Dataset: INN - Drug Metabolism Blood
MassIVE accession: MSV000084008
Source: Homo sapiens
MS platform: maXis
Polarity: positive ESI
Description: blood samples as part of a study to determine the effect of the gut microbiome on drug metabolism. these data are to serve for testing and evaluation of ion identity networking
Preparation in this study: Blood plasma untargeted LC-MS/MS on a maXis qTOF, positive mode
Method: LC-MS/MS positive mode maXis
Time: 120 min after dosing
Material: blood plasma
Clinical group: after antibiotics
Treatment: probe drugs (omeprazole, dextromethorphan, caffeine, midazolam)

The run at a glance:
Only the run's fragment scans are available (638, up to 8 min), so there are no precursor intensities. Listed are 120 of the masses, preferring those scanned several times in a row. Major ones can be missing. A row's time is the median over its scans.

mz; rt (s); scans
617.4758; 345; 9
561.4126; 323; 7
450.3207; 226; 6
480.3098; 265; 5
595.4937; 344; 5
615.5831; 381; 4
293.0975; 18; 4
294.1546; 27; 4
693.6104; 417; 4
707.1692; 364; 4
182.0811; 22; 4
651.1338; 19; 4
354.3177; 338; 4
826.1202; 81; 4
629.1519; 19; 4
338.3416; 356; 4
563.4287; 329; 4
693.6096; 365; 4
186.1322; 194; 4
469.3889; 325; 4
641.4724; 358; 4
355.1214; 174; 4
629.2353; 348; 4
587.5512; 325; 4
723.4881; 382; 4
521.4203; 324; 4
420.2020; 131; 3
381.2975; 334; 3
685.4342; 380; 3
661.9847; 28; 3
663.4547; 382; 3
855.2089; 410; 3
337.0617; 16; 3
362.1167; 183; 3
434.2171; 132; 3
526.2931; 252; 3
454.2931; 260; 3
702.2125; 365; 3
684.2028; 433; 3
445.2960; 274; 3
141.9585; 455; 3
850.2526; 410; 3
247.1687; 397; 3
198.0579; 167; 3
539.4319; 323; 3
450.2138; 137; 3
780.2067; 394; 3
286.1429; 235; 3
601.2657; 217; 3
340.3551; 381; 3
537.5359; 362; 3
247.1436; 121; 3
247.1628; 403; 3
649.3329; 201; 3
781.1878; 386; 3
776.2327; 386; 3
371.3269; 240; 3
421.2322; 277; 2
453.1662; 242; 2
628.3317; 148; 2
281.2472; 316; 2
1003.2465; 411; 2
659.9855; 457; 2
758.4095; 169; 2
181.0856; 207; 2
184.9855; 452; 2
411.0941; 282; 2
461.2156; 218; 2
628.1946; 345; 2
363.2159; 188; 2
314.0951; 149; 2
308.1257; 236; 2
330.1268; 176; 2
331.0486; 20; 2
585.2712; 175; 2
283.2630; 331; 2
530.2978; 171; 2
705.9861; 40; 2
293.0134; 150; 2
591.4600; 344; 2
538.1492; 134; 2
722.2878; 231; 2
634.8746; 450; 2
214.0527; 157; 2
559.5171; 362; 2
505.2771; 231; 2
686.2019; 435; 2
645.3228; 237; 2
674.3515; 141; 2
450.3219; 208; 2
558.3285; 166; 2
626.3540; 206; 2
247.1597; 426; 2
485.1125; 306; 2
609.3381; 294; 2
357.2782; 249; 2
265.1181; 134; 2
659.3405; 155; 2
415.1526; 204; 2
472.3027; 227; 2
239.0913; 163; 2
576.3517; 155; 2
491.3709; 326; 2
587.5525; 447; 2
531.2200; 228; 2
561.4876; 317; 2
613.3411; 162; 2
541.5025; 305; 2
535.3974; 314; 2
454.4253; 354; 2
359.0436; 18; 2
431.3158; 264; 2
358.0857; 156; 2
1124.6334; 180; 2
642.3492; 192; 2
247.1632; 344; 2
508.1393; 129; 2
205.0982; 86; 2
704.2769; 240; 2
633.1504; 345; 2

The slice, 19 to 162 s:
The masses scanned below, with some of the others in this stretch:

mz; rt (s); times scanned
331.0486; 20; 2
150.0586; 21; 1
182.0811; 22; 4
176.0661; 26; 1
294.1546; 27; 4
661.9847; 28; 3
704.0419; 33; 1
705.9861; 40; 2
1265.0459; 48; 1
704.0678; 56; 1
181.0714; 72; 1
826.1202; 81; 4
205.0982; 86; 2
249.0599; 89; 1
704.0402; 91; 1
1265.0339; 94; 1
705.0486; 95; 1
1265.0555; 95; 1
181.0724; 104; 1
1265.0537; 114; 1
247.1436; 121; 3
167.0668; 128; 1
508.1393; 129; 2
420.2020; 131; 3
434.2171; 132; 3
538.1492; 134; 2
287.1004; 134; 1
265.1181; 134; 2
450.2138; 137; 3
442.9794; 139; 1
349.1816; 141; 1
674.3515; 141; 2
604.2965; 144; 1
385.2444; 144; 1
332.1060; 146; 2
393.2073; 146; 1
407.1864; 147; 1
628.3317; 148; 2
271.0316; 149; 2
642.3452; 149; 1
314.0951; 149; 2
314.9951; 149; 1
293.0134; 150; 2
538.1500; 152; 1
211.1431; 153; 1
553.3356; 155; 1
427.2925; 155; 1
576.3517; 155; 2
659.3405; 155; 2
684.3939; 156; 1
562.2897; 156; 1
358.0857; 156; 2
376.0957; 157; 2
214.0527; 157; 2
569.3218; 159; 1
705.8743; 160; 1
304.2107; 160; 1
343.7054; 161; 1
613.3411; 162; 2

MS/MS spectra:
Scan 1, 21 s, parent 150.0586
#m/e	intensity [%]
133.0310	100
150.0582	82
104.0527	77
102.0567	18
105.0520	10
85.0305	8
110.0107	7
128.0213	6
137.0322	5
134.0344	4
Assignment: Mass differences fit NH3 to 133.0310, CH2O2 to 104.0527. Candidate ion formulas, none certain: C5H12NO2S+ 0.74. Top candidate: [M+H]+ of C5H11NO2S. If C5H12NO2S+: fragment formulas: 133.0310 C5H9O2S+, 104.0527 C4H10NS+.

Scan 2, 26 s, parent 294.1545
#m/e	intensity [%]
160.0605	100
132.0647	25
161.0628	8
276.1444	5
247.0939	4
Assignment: C12H24NO7+; most likely C12H23NO7 as [M+H]+. No structure assigned. Class: Carboxylic acids and derivatives.
Peak assignments:
132.0647 C5H10NO3+ (loss of C7H14O4)
160.0605 C6H10NO4+ (loss of C6H14O3)
276.1444 C12H22NO6+ (loss of H2O)

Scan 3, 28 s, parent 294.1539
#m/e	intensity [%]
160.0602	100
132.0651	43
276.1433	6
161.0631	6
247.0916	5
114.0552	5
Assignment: C12H24NO7+; most likely C12H23NO7 as [M+H]+. No structure assigned.
Peak assignments:
114.0552 C5H8NO2+ (loss of C7H16O5)
132.0651 C5H10NO3+ (loss of C7H14O4)
160.0602 C6H10NO4+ (loss of C6H14O3)
276.1433 C12H22NO6+ (loss of H2O)

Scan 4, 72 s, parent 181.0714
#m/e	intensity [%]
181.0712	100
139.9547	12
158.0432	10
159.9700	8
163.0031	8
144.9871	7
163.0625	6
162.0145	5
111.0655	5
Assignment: Ion formula probably C7H9N4O2+. A better scan would help confirm this.

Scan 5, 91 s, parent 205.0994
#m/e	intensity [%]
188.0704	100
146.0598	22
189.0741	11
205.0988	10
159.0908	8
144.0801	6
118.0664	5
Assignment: [M+H]+ of C11H12N2O2, probably Tryptophan, NC(Cc1c[nH]c2ccccc12)C(=O)O. Class: Indoles and derivatives.
Possible structures for C11H12N2O2 [M+H]+ (probability):
0.84 Tryptophan, NC(Cc1c[nH]c2ccccc12)C(=O)O
0.16 other
Peak assignments:
118.0664 C8H8N+ from *c1c[nH]c2ccccc12
144.0801 C10H10N+ (loss of CH3NO2)
146.0598 C9H8NO+ (loss of C2H5NO)
159.0908 C10H11N2+ tryptophan immonium
188.0704 C11H10NO2+ (loss of NH3)
205.0988 C11H13N2O2+ (precursor)

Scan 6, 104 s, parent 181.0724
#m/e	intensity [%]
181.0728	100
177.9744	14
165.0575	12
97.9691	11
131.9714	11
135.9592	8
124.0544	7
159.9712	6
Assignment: Ion formula C7H9N4O2+; adduct and structure open. A better scan would help confirm this.

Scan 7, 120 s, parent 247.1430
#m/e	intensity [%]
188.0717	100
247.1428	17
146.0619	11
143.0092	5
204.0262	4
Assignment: Ion formula C14H19N2O2+; adduct and structure open. A better scan would help confirm this.
Peak assignments:
188.0717 C11H10NO2+ (loss of C3H9N)
247.1428 C14H19N2O2+ (precursor)

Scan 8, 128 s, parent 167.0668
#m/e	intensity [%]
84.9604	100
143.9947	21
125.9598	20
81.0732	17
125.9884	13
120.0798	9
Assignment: Reads as inorganic or metal-containing ion.

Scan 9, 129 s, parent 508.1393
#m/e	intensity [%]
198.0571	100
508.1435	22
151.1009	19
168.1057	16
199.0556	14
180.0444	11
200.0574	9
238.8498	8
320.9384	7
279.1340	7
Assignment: Ion formula probably C22H26N3O9S+.
Possible structures for C22H25N3O9S [M+H]+ (probability):
0.14 COc1c(C)cnc(CS(=O)c2nc3ccc(OC4OC(C(=O)O)C(O)C(O)C4O)cc3[nH]2)c1C (in silico)
0.86 other
Peak assignments:
198.0571 C9H12NO2S+
200.0574 C5H14NO5S+
508.1435 C22H26N3O9S+ (precursor)

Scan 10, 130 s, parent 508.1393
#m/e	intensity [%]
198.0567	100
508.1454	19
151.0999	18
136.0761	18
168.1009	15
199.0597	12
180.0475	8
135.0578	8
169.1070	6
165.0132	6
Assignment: Ion formula probably C22H26N3O9S+.
Possible structures for C22H25N3O9S [M+H]+ (probability):
0.14 COc1c(C)cnc(CS(=O)c2nc3ccc(OC4OC(C(=O)O)C(O)C(O)C4O)cc3[nH]2)c1C (in silico)
0.86 other
Peak assignments:
135.0578 C4H11N2OS+
136.0761 C8H10NO+
168.1009 C9H14NO2+
180.0475 C9H10NOS+

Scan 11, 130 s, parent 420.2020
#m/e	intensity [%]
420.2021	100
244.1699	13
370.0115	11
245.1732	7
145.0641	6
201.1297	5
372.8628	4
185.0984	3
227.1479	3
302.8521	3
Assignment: Tentatively O=C(O)C1OC(Oc2ccc3c(c2)C24CCCCC2C(C3)NCC4)C(O)C(O)C1O or a related isomer (C22H29NO7, [M+H]+).

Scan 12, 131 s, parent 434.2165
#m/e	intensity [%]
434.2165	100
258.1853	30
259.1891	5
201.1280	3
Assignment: Tentatively dextrorphan O-glucuronide, CN1CCC23CCCCC2C1Cc1ccc(OC2OC(C(=O)O)C(O)C(O)C2O)cc13 or a related isomer (C23H31NO7, [M+H]+). Class: Morphinans.
Peak assignments:
201.1280 C14H17O+
258.1853 C17H24NO+ (loss of C6H8O6)
434.2165 C23H32NO7+ (precursor)

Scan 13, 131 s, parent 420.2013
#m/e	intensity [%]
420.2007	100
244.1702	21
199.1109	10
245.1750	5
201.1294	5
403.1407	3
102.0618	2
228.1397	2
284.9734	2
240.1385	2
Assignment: Tentatively O=C(O)C1OC(Oc2ccc3c(c2)C24CCCCC2C(C3)NCC4)C(O)C(O)C1O or a related isomer (C22H29NO7, [M+H]+). Class: Morphinans.
Peak assignments:
199.1109 C14H15O+
201.1294 C14H17O+
228.1397 C15H18NO+ (loss of C7H12O6)
240.1385 C16H18NO+ (loss of C6H12O6)
244.1702 C16H22NO+ (loss of C6H8O6)
420.2007 C22H30NO7+ (precursor)

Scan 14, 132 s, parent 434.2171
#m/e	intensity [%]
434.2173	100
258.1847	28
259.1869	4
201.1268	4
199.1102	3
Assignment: Tentatively dextrorphan O-glucuronide, CN1CCC23CCCCC2C1Cc1ccc(OC2OC(C(=O)O)C(O)C(O)C2O)cc13 or a related isomer (C23H31NO7, [M+H]+). Class: Morphinans.
Peak assignments:
199.1102 C14H15O+
201.1268 C14H17O+
258.1847 C17H24NO+ (loss of C6H8O6)
434.2173 C23H32NO7+ (precursor)

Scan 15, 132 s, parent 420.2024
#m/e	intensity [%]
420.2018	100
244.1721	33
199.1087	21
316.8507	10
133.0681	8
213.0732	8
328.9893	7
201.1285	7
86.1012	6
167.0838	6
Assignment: Ion formula probably C22H30NO7+.

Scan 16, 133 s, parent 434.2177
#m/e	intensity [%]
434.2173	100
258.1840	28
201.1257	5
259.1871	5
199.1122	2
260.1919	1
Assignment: Tentatively dextrorphan O-glucuronide, CN1CCC23CCCCC2C1Cc1ccc(OC2OC(C(=O)O)C(O)C(O)C2O)cc13 or a related isomer (C23H31NO7, [M+H]+). Class: Morphinans.
Peak assignments:
199.1122 C14H15O+
201.1257 C14H17O+
258.1840 C17H24NO+ (loss of C6H8O6)
434.2173 C23H32NO7+ (precursor)

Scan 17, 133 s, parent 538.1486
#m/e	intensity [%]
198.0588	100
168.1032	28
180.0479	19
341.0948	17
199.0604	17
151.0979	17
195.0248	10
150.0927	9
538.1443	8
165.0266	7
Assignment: Ion formula probably C23H28N3O10S+.
Peak assignments:
151.0979 C6H15O4+
168.1032 C9H14NO2+
538.1443 C23H28N3O10S+ (precursor)

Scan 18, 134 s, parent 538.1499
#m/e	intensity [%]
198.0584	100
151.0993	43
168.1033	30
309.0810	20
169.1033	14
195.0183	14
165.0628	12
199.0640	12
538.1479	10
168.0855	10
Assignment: Candidate ion formulas, none certain: C23H28N3O10S+ 0.16.

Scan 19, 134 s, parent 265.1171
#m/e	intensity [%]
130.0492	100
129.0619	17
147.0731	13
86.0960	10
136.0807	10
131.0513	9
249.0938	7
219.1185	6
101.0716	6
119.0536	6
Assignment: Tentatively Phenylacetylglutamine, NC(=O)CCC(NC(=O)Cc1ccccc1)C(=O)O or a related isomer (C13H16N2O4, [M+H]+). Class: Carboxylic acids and derivatives. A better scan would help confirm this.
Possible structures for C13H16N2O4 [M+H]+ (probability):
0.27 Phenylacetylglutamine, NC(=O)CCC(NC(=O)Cc1ccccc1)C(=O)O
0.73 other
Peak assignments:
86.0960 C5H12N+ (loss of C8H5NO4)
101.0716 C4H9N2O+ (loss of C9H8O3)
130.0492 C5H8NO3+ (loss of C8H9NO)

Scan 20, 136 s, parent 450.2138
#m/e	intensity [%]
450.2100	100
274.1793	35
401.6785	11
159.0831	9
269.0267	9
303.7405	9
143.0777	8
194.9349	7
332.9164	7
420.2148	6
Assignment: Ion formula probably C23H32NO8+. A better scan would help confirm this.

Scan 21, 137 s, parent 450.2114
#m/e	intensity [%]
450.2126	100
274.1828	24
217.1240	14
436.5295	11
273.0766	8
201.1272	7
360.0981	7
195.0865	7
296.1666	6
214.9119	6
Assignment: Ion formula probably C23H32NO8+. A better scan would help confirm this.
Possible structures for C23H31NO8 [M+H]+ (probability):
0.08 CN1CCC23CCCCC2C1C(O)c1ccc(OC2OC(C(=O)O)C(O)C(O)C2O)cc13
0.03 COc1cc(C=C2CCCCC2N2CCC2)ccc1OC1OC(C(=O)O)C(O)C(O)C1O
0.89 other
Peak assignments:
195.0865 C7H15O6+
201.1272 C14H17O+
217.1240 C14H17O2+
273.0766 C15H13O5+ (loss of C8H19NO3)
274.1828 C17H24NO2+ (loss of C6H8O6)
450.2126 C23H32NO8+ (precursor)

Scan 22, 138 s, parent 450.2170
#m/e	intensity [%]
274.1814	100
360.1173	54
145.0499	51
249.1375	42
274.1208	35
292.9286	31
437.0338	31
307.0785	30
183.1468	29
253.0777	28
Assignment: Ion formula probably C23H32NO8+. A better scan would help confirm this.
Possible structures for C23H31NO8 [M+H]+ (probability):
0.08 CN1CCC23CCCCC2C1C(O)c1ccc(OC2OC(C(=O)O)C(O)C(O)C2O)cc13
0.03 COc1cc(C=C2CCCCC2N2CCC2)ccc1OC1OC(C(=O)O)C(O)C(O)C1O
0.89 other
Peak assignments:
145.0499 C6H9O4+
274.1814 C17H24NO2+ (loss of C6H8O6)
307.0785 C15H15O7+ (loss of C8H17NO)

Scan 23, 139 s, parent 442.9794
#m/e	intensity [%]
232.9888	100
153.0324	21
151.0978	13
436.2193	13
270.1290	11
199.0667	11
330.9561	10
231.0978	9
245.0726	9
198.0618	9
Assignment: Reads as inorganic or metal-containing ion. A better scan would help confirm this.

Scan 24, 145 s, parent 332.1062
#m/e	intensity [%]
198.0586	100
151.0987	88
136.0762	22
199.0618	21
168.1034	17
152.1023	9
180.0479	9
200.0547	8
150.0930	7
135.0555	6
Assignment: [M+H]+ of C16H17N3O3S, probably COc1c(C)cnc(CS(=O)c2nc3ccc(O)cc3[nH]2)c1C. Class: Benzimidazoles.
Possible structures for C16H17N3O3S [M+H]+ (probability):
0.74 COc1c(C)cnc(CS(=O)c2nc3ccc(O)cc3[nH]2)c1C
0.03 COc1c(C)cnc(CS(=O)c2nc3c([nH]2)C=CCC3=O)c1C
0.23 other
Peak assignments:
135.0555 C7H7N2O+ from *c1nc2ccc(O)cc2[nH]1
136.0762 C8H10NO+ from *c1ncc(C)c(OC)c1C
168.1034 C9H14NO2+ (loss of C7H4N2OS)
180.0479 C9H10NOS+ (loss of C7H8N2O2)
198.0586 C9H12NO2S+ from *S(=O)Cc1ncc(C)c(OC)c1C
200.0547 C12H10NS+ (loss of C4H8N2O3)

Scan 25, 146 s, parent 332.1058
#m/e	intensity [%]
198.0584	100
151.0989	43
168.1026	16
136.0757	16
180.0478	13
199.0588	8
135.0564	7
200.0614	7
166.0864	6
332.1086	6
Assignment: [M+H]+ of C16H17N3O3S, probably COc1c(C)cnc(CS(=O)c2nc3ccc(O)cc3[nH]2)c1C. Class: Benzimidazoles.
Possible structures for C16H17N3O3S [M+H]+ (probability):
0.73 COc1c(C)cnc(CS(=O)c2nc3ccc(O)cc3[nH]2)c1C
0.03 COc1c(C)cnc(CS(=O)c2nc3c([nH]2)C=CCC3=O)c1C
0.24 other
Peak assignments:
135.0564 C7H7N2O+ from *c1nc2ccc(O)cc2[nH]1
136.0757 C8H10NO+ from *c1ncc(C)c(OC)c1C
166.0864 C9H12NO2+ (loss of C7H6N2OS)
168.1026 C9H14NO2+ (loss of C7H4N2OS)
180.0478 C9H10NOS+ (loss of C7H8N2O2)
198.0584 C9H12NO2S+ from *S(=O)Cc1ncc(C)c(OC)c1C
332.1086 C16H18N3O3S+ (precursor)

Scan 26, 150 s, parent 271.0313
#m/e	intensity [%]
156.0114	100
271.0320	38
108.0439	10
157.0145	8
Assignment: sulfamethizole, C9H10N4O2S2, [M+H]+, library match (level 2). SMILES Cc1nnc(NS(=O)(=O)c2ccc(N)cc2)s1.
Peak assignments:
108.0439 C6H6NO+ (loss of C3H5N3OS2)
156.0114 C6H6NO2S+ from *S(=O)(=O)c1ccc(N)cc1
271.0320 C9H11N4O2S2+ (precursor)

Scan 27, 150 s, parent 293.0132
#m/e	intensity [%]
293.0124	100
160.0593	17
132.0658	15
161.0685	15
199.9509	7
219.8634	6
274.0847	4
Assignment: Elutes with scan 26, and the two masses fit one molecule, C9H10N4O2S2, as [M+H]+ there and [M+Na]+ here. [M+Na]+ of C9H10N4O2S2, probably sulfamethizole, Cc1nnc(NS(=O)(=O)c2ccc(N)cc2)s1. Class: Benzene and substituted derivatives. Another ion of the same compound would help confirm this.
Peak assignments:
161.0685 C7H10N2NaO+ (loss of C2N2OS2)
293.0124 C9H10N4NaO2S2+ (precursor)

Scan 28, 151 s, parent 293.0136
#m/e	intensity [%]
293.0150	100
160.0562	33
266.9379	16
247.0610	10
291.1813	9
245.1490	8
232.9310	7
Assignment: Appears at about the same time as scan 26, and together they fit one molecule, C9H10N4O2S2, as [M+H]+ there and [M+Na]+ here. So this ion is probably C9H10N4NaO2S2+.

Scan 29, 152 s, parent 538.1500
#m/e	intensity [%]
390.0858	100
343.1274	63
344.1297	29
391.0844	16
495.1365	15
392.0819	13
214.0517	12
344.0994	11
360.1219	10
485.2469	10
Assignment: Likely COc1ccc2nc(S(=O)Cc3ncc(COC4OC(C(=O)O)C(O)C(O)C4O)c(OC)c3C)[nH]c2c1 or a close isomer (C23H27N3O10S, [M+H]+). Class: Benzimidazoles.
Possible structures for C23H27N3O10S [M+H]+ (probability):
0.45 COc1ccc2nc(S(=O)Cc3ncc(COC4OC(C(=O)O)C(O)C(O)C4O)c(OC)c3C)[nH]c2c1
0.55 other

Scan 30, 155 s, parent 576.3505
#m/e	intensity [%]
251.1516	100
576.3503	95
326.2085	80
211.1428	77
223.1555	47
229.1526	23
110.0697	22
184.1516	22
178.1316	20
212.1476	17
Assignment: Ion formula probably C28H46N7O6+.
Possible structures for C28H45N7O6 [M+H]+ (probability):
0.16 CC(C)CC(NC(=O)C1CCCN1C(=O)C(CC(C)C)NC(=O)C(N)Cc1cnc[nH]1)C(=O)N1CCCC1C(=O)O
0.07 CC(C)CC(N)C(=O)NC(Cc1cnc[nH]1)C(=O)N1CCCC1C(=O)NC(CC(C)C)C(=O)N1CCCC1C(=O)O (in silico)
0.03 CCC(C)C(NC(=O)C1CCCN1C(=O)C(NC(=O)C(N)Cc1cnc[nH]1)C(C)CC)C(=O)N1CCCC1C(=O)O (in silico)
0.74 other
Peak assignments:
110.0697 C5H8N3+
211.1428 C11H19N2O2+
229.1526 C11H21N2O3+
576.3503 C28H46N7O6+ (precursor)

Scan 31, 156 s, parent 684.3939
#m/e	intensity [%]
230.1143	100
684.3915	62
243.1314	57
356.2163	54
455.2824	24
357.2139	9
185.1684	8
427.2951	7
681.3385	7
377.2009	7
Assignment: C31H54N7O10+; most likely C31H53N7O10 as [M+H]+. No structure assigned. Class: Carboxylic acids and derivatives.

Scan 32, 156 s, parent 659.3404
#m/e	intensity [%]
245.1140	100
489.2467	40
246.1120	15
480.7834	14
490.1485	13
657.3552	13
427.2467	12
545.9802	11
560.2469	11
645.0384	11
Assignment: Candidate ion formulas, none certain: C36H51O11+ 0.10.

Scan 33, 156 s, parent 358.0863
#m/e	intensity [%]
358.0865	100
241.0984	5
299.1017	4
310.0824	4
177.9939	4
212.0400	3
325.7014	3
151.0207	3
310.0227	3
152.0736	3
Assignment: Ion formula probably C17H16N3O4S+. A better scan would help confirm this.
Peak assignments:
151.0207 C8H7OS+
241.0984 C14H13N2O2+ (loss of C3H3NO2S)
299.1017 C16H15N2O4+ (loss of CHNS)
310.0824 C16H12N3O4+ (loss of CH4S)
358.0865 C17H16N3O4S+ (precursor)

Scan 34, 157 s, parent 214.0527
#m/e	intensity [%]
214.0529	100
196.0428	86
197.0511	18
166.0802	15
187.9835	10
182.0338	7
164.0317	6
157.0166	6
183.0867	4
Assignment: C9H12NO3S+; most likely C9H11NO3S as [M+H]+. No structure assigned. A better scan would help confirm this.
Possible structures for C9H11NO3S [M+H]+ (probability):
0.17 COc1cc2c(cc1OC)S(=O)CN2 (in silico)
0.83 other
Peak assignments:
196.0428 C9H10NO2S+ (loss of H2O)
214.0529 C9H12NO3S+ (precursor)

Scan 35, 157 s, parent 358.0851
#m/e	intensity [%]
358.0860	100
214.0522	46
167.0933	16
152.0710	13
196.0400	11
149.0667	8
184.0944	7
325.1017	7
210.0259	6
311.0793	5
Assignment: Ion formula probably C17H16N3O4S+.
Peak assignments:
152.0710 C8H10NO2+
214.0522 C9H12NO3S+ (loss of C8H4N2O)
358.0860 C17H16N3O4S+ (precursor)

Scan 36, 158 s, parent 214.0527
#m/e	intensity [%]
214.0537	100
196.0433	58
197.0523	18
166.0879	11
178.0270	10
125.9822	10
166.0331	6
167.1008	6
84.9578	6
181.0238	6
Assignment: C9H12NO3S+; most likely C9H11NO3S as [M+H]+. No structure assigned. A better scan would help confirm this.
Possible structures for C9H11NO3S [M+H]+ (probability):
0.17 COc1cc2c(cc1OC)S(=O)CN2 (in silico)
0.83 other
Peak assignments:
166.0331 C8H8NOS+ (loss of CH4O2)
196.0433 C9H10NO2S+ (loss of H2O)
214.0537 C9H12NO3S+ (precursor)

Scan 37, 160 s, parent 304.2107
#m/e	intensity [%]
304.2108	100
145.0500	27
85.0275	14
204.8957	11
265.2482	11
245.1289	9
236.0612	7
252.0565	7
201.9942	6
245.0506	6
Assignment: Ion formula C15H30NO5+; adduct and structure open. A better scan would help confirm this.

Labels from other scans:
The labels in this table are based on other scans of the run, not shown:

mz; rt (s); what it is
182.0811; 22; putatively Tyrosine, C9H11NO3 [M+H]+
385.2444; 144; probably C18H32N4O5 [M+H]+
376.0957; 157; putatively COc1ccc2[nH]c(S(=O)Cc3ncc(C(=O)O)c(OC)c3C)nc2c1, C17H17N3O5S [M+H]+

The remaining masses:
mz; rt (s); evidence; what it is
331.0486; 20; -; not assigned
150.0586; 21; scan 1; not assigned
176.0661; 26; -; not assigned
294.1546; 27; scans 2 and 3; probably C12H23NO7 [M+H]+
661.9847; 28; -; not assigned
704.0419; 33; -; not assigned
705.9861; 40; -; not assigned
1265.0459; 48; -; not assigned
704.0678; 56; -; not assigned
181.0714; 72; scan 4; tentatively C7H9N4O2+
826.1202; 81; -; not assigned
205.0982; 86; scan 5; likely Tryptophan, C11H12N2O2 [M+H]+
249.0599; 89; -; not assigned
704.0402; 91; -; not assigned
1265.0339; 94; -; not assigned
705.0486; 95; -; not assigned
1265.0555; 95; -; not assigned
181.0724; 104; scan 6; probably C7H9N4O2+
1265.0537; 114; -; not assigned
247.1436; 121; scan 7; probably C14H19N2O2+
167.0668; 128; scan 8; probably an inorganic or metal-containing ion
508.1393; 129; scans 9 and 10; tentatively C22H26N3O9S+
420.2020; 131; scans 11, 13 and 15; tentatively O=C(O)C1OC(Oc2ccc3c(c2)C24CCCCC2C(C3)NCC4)C(O)C(O)C1O or an isomer, C22H29NO7 [M+H]+
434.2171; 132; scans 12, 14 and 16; tentatively dextrorphan O-glucuronide or an isomer, C23H31NO7 [M+H]+
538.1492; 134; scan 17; tentatively C23H28N3O10S+
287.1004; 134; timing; probably [M+Na]+ of the molecule that gives 265.1181 (tentatively Phenylacetylglutamine or an isomer)
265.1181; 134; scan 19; tentatively Phenylacetylglutamine or an isomer, C13H16N2O4 [M+H]+
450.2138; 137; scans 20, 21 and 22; tentatively C23H32NO8+
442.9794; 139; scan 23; probably an inorganic or metal-containing ion
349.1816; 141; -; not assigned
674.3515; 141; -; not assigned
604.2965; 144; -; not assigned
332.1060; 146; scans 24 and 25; likely COc1c(C)cnc(CS(=O)c2nc3ccc(O)cc3[nH]2)c1C, C16H17N3O3S [M+H]+
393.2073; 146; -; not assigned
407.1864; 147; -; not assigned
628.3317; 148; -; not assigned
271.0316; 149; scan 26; putatively sulfamethizole, C9H10N4O2S2 [M+H]+, often an added standard
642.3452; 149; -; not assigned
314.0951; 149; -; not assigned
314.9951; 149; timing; probably [M+2Na-H]+ of the molecule that gives 271.0316 (putatively sulfamethizole), often an added standard
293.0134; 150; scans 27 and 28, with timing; probably [M+Na]+ of the molecule that gives 271.0316 (putatively sulfamethizole), often an added standard
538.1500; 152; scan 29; likely COc1ccc2nc(S(=O)Cc3ncc(COC4OC(C(=O)O)C(O)C(O)C4O)c(OC)c3C)[nH]c2c1 or an isomer, C23H27N3O10S [M+H]+
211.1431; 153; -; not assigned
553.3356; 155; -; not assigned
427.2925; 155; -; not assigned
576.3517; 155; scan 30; tentatively C28H46N7O6+
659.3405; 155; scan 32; not assigned
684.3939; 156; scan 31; probably C31H53N7O10 [M+H]+
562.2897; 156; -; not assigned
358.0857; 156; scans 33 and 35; tentatively C17H16N3O4S+
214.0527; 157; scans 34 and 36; probably C9H11NO3S [M+H]+
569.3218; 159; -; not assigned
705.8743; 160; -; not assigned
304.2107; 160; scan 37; probably C15H30NO5+
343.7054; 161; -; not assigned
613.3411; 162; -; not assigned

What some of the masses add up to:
- At 134 s, 2 masses probably come from one molecule, tentatively Phenylacetylglutamine or an isomer (C13H16N2O4): 265.1181 [M+H]+ and 287.1004 [M+Na]+.
- At 149 s, 3 masses probably come from one molecule, putatively sulfamethizole (C9H10N4O2S2), often an added standard: 271.0316 [M+H]+, 293.0134 [M+Na]+ and 314.9951 [M+2Na-H]+.